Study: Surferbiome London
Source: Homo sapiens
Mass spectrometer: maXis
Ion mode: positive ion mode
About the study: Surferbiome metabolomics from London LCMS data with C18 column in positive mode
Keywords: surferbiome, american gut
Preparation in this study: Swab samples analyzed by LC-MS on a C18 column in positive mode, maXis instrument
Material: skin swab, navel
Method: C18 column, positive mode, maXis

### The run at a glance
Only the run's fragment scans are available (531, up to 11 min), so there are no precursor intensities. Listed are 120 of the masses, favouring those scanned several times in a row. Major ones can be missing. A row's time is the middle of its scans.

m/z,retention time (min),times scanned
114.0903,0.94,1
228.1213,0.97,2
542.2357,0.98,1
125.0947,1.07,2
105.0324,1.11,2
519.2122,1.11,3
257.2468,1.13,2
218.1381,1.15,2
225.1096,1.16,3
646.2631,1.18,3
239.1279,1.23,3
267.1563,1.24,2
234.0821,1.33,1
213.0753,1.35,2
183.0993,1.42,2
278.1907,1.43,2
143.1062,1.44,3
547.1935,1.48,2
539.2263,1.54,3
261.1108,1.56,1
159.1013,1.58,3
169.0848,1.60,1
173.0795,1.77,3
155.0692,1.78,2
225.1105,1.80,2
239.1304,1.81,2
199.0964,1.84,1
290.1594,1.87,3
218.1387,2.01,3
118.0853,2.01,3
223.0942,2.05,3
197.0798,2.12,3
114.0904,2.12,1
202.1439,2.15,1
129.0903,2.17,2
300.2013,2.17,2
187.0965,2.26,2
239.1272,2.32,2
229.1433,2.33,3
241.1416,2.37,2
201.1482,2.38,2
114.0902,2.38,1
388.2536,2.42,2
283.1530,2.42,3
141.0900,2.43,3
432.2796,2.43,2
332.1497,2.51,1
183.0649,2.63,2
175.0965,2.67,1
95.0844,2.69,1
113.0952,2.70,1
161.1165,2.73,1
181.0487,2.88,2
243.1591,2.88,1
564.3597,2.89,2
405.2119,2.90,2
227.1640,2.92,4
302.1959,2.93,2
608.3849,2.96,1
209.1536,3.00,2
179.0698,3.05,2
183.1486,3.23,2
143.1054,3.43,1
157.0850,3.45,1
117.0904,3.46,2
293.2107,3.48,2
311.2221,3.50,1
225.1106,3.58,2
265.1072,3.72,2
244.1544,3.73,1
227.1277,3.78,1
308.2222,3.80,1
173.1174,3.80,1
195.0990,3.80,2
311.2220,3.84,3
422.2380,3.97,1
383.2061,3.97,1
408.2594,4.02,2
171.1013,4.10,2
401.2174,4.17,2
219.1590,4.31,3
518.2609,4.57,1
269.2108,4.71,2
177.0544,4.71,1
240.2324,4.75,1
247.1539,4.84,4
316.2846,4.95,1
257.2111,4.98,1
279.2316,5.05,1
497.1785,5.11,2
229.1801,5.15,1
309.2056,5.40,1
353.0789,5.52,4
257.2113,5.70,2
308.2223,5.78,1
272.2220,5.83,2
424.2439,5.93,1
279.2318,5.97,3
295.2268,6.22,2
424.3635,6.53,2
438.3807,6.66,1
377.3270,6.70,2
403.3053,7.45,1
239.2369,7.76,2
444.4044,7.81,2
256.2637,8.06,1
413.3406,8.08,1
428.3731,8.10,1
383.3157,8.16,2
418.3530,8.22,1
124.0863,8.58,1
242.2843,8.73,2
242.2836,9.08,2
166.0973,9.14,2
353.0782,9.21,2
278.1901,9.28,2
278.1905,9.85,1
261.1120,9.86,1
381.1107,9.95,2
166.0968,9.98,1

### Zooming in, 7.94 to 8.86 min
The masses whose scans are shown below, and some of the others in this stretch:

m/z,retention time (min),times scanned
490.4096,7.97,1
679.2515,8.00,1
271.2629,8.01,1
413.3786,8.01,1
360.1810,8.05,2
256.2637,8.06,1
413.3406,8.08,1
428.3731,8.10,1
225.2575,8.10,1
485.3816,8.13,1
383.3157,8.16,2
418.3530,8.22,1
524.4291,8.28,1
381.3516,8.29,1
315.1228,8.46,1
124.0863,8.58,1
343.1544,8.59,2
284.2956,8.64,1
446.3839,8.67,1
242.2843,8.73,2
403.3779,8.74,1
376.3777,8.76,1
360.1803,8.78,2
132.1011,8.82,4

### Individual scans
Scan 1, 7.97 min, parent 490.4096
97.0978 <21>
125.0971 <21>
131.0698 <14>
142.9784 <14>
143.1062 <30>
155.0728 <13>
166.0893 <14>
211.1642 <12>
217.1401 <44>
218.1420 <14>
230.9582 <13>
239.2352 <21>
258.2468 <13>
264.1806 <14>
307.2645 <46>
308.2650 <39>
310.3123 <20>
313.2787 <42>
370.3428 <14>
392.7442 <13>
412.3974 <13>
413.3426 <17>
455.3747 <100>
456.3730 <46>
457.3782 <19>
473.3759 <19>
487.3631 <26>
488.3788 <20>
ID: Best ion formula, uncertain: C27H56NO6+. A better scan would help confirm this. Some main peaks are unassigned, so the spectrum may be mixed.

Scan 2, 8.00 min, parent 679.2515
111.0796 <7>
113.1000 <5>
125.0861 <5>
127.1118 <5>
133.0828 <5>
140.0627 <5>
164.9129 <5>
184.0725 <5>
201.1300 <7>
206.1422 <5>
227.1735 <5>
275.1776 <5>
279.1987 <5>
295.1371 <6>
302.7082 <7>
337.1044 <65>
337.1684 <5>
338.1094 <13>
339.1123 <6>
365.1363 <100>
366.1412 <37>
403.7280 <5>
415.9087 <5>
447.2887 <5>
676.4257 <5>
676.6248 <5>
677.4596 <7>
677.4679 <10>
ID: Best ion formula, uncertain: C36H35N6O8+. Estimated probability 0.54.
Assigned peaks:
- 111.0796: C7H11O+
- 127.1118: C8H15O+
- 227.1735: C12H23N2O2+
- 275.1776: C21H23+

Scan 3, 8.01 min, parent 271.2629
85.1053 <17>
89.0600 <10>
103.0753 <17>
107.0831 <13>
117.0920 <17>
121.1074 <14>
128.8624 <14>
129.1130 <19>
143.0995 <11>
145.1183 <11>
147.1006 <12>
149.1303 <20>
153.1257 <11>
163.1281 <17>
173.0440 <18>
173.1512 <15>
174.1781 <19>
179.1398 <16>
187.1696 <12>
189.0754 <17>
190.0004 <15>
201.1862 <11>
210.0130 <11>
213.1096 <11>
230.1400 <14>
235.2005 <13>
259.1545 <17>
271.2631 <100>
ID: Best ion formula, uncertain: C17H35O2+. A better scan would help confirm this. Some main peaks are unassigned, so the spectrum may be mixed.

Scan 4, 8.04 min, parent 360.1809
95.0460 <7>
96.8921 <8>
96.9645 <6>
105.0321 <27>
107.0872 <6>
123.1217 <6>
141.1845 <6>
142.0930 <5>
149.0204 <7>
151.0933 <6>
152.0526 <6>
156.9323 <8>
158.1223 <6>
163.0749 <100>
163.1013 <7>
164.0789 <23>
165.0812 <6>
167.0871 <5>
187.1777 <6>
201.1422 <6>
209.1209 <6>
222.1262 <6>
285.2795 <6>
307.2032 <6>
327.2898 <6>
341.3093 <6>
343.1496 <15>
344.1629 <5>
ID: Ion formula C20H26NO5+; adduct and structure open. Estimated probability 0.92.
Assigned peaks:
- 105.0321: C7H5O+
- 163.0749: C10H11O2+ (C10H15NO3 lost)
- 222.1262: C16H16N+ (C4H10O5 lost)

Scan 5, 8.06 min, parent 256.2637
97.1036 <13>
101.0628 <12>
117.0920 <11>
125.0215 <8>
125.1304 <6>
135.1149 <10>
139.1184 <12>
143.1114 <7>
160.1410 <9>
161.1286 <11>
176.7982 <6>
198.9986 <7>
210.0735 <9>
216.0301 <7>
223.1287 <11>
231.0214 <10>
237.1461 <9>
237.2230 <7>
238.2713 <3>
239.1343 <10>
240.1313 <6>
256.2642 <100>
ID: Best ion formula, uncertain: C16H34NO+. A better scan would help confirm this.

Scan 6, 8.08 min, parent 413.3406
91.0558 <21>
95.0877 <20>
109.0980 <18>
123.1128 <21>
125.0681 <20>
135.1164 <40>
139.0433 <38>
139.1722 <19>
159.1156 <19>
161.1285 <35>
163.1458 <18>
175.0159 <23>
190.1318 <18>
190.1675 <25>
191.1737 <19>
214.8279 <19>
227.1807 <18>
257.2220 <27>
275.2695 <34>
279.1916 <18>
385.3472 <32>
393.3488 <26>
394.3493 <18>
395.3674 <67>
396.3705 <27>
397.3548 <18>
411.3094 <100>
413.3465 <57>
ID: Fragments with one fitting formula: 159.1156 C12H15+, 135.1164 C10H15+. Formula: undetermined. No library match.

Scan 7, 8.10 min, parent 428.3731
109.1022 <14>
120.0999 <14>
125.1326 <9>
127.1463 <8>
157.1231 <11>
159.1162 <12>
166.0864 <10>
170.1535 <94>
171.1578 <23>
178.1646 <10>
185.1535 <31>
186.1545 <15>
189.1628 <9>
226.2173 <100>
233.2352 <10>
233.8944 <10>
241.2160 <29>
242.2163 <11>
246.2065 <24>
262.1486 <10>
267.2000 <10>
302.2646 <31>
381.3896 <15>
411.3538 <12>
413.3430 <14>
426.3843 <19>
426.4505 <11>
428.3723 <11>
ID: Best ion formula, uncertain: C25H50NO4+.

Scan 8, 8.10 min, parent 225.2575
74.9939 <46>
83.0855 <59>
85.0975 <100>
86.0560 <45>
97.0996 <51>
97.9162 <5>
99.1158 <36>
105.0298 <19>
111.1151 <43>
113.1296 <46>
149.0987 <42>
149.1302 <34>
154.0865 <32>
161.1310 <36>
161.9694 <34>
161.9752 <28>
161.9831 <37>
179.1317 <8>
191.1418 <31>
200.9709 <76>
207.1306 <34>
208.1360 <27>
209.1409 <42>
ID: Best ion formula, uncertain: C16H33+. Some main peaks are unassigned, so the spectrum may be mixed.

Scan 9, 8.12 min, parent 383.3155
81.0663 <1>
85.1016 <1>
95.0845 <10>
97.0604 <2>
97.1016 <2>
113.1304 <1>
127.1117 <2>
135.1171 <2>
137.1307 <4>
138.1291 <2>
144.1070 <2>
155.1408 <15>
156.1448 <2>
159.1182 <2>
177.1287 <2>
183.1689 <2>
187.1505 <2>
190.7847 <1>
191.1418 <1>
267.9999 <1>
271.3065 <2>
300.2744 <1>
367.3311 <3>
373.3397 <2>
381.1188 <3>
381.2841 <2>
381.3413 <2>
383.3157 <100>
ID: Best ion formula, uncertain: C23H43O4+.

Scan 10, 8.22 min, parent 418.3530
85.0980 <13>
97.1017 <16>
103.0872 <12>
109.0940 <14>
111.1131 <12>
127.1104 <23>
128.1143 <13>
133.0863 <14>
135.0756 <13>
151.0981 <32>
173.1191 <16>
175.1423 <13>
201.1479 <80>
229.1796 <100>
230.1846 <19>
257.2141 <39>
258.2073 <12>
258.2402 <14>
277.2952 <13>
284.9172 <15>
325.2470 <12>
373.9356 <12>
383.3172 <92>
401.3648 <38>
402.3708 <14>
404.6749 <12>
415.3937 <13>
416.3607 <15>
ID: Best ion formula, uncertain: C23H48NO5+.

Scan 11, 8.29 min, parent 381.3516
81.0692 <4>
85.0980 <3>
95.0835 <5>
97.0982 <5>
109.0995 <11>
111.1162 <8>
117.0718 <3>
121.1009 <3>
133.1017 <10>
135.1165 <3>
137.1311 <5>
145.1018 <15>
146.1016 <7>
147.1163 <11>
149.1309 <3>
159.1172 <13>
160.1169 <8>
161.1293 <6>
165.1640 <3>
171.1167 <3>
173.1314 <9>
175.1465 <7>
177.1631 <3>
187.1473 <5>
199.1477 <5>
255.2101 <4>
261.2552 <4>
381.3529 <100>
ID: Fragments with one fitting formula: 173.1314 C13H17+, 171.1167 C13H15+, 165.1640 C12H21+, 147.1163 C11H15+, 137.1311 C10H17+, 135.1165 C10H15+, 121.1009 C9H13+, 111.1162 C8H15+, 81.0692 C6H9+. Formula: undetermined. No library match.

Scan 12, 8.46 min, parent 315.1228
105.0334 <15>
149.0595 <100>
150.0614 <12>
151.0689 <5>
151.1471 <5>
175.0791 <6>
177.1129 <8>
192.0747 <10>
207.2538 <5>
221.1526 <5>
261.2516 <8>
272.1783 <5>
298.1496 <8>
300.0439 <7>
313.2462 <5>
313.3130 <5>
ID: Tentatively Diethylene glycol dibenzoate, O=C(OCCOCCOC(=O)c1ccccc1)c1ccccc1 (C18H18O5, [M+H]+). A better scan would help confirm this. Estimated probability 0.65.
Assigned peaks:
- 105.0334: C7H5O+
- 149.0595: C9H9O2+ (C9H10O3 lost)
Chance of each structure for C18H18O5 [M+H]+:
- Diethylene glycol dibenzoate, O=C(OCCOCCOC(=O)c1ccccc1)c1ccccc1 65%
- other 35%

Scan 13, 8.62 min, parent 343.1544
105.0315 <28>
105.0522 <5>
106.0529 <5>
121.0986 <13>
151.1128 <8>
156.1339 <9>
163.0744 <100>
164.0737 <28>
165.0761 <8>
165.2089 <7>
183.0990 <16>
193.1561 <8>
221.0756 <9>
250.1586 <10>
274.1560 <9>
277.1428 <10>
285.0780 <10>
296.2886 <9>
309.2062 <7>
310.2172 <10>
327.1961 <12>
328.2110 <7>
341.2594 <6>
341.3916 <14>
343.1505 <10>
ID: [M+H]+ of C20H22O5; probably Di(propylene glycol) dibenzoate, CC(COCC(C)OC(=O)c1ccccc1)OC(=O)c1ccccc1 or a near isomer. Some main peaks are unassigned, so the spectrum may be mixed.

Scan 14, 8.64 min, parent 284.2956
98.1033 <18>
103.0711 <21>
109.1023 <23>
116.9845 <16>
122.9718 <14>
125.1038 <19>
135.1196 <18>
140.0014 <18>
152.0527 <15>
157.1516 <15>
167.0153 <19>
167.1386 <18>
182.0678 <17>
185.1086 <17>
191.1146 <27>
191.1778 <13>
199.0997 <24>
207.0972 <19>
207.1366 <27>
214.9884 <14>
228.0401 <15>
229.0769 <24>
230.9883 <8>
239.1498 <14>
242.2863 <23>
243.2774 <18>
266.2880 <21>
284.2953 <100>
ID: Best ion formula, uncertain: C18H38NO+. Some main peaks are unassigned, so the spectrum may be mixed.

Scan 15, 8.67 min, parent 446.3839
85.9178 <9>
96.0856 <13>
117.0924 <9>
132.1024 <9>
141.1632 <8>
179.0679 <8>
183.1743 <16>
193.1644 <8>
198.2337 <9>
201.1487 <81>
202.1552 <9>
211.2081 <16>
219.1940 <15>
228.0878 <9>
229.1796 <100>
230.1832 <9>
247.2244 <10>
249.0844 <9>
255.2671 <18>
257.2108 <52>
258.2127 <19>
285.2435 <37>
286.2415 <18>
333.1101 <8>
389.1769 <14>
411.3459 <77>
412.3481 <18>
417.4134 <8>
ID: Best ion formula, uncertain: C25H52NO5+.
Assigned peaks:
- 141.1632: C10H21+
- 183.1743: C12H23O+
- 201.1487: C11H21O3+
- 219.1940: C12H27O3+
- 229.1796: C13H25O3+
- 247.2244: C14H31O3+ (C11H21NO2 lost)
- 255.2671: C17H35O+ (C8H17NO4 lost)
- 257.2108: C15H29O3+ (C10H23NO2 lost)
- 411.3459: C25H47O4+ (H2O + NH3 lost)

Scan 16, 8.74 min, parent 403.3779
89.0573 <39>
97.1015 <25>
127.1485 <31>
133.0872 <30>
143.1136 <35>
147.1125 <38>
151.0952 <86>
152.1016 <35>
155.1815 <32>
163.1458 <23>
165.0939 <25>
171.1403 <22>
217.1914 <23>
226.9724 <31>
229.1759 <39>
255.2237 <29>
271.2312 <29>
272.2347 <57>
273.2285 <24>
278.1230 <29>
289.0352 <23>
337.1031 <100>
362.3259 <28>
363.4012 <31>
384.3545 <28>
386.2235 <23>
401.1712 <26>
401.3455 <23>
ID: Fragments with one fitting formula: 127.1485 C9H19+, 97.1015 C7H13+. Formula: undetermined. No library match.

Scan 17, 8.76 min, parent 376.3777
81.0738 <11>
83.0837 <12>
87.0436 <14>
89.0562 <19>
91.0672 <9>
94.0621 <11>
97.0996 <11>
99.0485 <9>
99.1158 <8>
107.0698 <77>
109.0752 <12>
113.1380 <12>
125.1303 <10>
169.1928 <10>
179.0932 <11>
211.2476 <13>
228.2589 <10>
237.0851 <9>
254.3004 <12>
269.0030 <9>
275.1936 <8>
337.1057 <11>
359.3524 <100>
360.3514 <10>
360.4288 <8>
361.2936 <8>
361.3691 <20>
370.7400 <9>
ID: C22H50NO3+; most likely C22H46O3 as [M+NH4]+. No structure assigned. A better scan would help confirm this. Estimated probability 0.86.
Assigned peaks:
- 87.0436: C4H7O2+
- 99.1158: C7H15+
- 107.0698: C4H11O3+
- 359.3524: C22H47O3+ (NH3 lost)
Chance of each structure for C22H46O3 [M+NH4]+:
- 2-(2-octadecoxyethoxy)ethanol, CCCCCCCCCCCCCCCCCCOCCOCCO 35%
- 2-[2-(16-methylheptadecoxy)ethoxy]ethanol, CC(C)CCCCCCCCCCCCCCCOCCOCCO 3%
- other 62%

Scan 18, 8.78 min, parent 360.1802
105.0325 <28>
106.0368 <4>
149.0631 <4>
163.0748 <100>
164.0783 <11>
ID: Ion formula C20H26NO5+; adduct and structure open. A better scan would help confirm this. Estimated probability 0.93.
Assigned peaks:
- 105.0325: C7H5O+
- 163.0748: C10H11O2+ (C10H15NO3 lost)

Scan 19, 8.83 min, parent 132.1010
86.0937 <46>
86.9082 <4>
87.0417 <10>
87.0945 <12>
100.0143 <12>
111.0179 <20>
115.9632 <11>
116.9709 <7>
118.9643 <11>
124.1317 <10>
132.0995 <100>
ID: Precursor loses C2H7N to 87.0417. Formula: undetermined. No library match.

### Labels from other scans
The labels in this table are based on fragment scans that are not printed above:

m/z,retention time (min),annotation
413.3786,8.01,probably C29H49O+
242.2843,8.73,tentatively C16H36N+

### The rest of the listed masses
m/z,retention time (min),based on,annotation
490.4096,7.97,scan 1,tentatively C27H56NO6+ (the spectrum may be mixed)
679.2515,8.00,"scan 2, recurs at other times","tentatively C36H35N6O8+ (perhaps background, or a peak's tail)"
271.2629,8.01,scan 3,tentatively C17H35O2+ (the spectrum may be mixed)
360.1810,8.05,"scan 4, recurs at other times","C20H26NO5+ (perhaps background, or a peak's tail)"
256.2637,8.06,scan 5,tentatively C16H34NO+
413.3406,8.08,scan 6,unlabelled
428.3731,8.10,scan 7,tentatively C25H50NO4+
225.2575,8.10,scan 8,tentatively C16H33+ (the spectrum may be mixed)
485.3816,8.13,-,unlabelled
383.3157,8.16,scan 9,tentatively C23H43O4+
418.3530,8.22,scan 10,tentatively C23H48NO5+
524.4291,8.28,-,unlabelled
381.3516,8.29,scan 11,unlabelled
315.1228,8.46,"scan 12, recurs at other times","tentatively Diethylene glycol dibenzoate, C18H18O5 [M+H]+, usually a lab contaminant (perhaps background, or a peak's tail)"
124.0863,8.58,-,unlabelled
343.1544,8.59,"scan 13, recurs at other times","likely Di(propylene glycol) dibenzoate or an isomer, C20H22O5 [M+H]+ (the spectrum may be mixed), usually a lab contaminant (perhaps background, or a peak's tail)"
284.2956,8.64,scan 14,tentatively C18H38NO+ (the spectrum may be mixed)
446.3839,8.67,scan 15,tentatively C25H52NO5+
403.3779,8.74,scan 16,unlabelled
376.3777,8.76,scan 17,probably C22H46O3 [M+NH4]+
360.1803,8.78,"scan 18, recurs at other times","probably C20H26NO5+ (perhaps background, or a peak's tail)"
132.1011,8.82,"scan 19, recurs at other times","unlabelled (perhaps background, or a peak's tail)"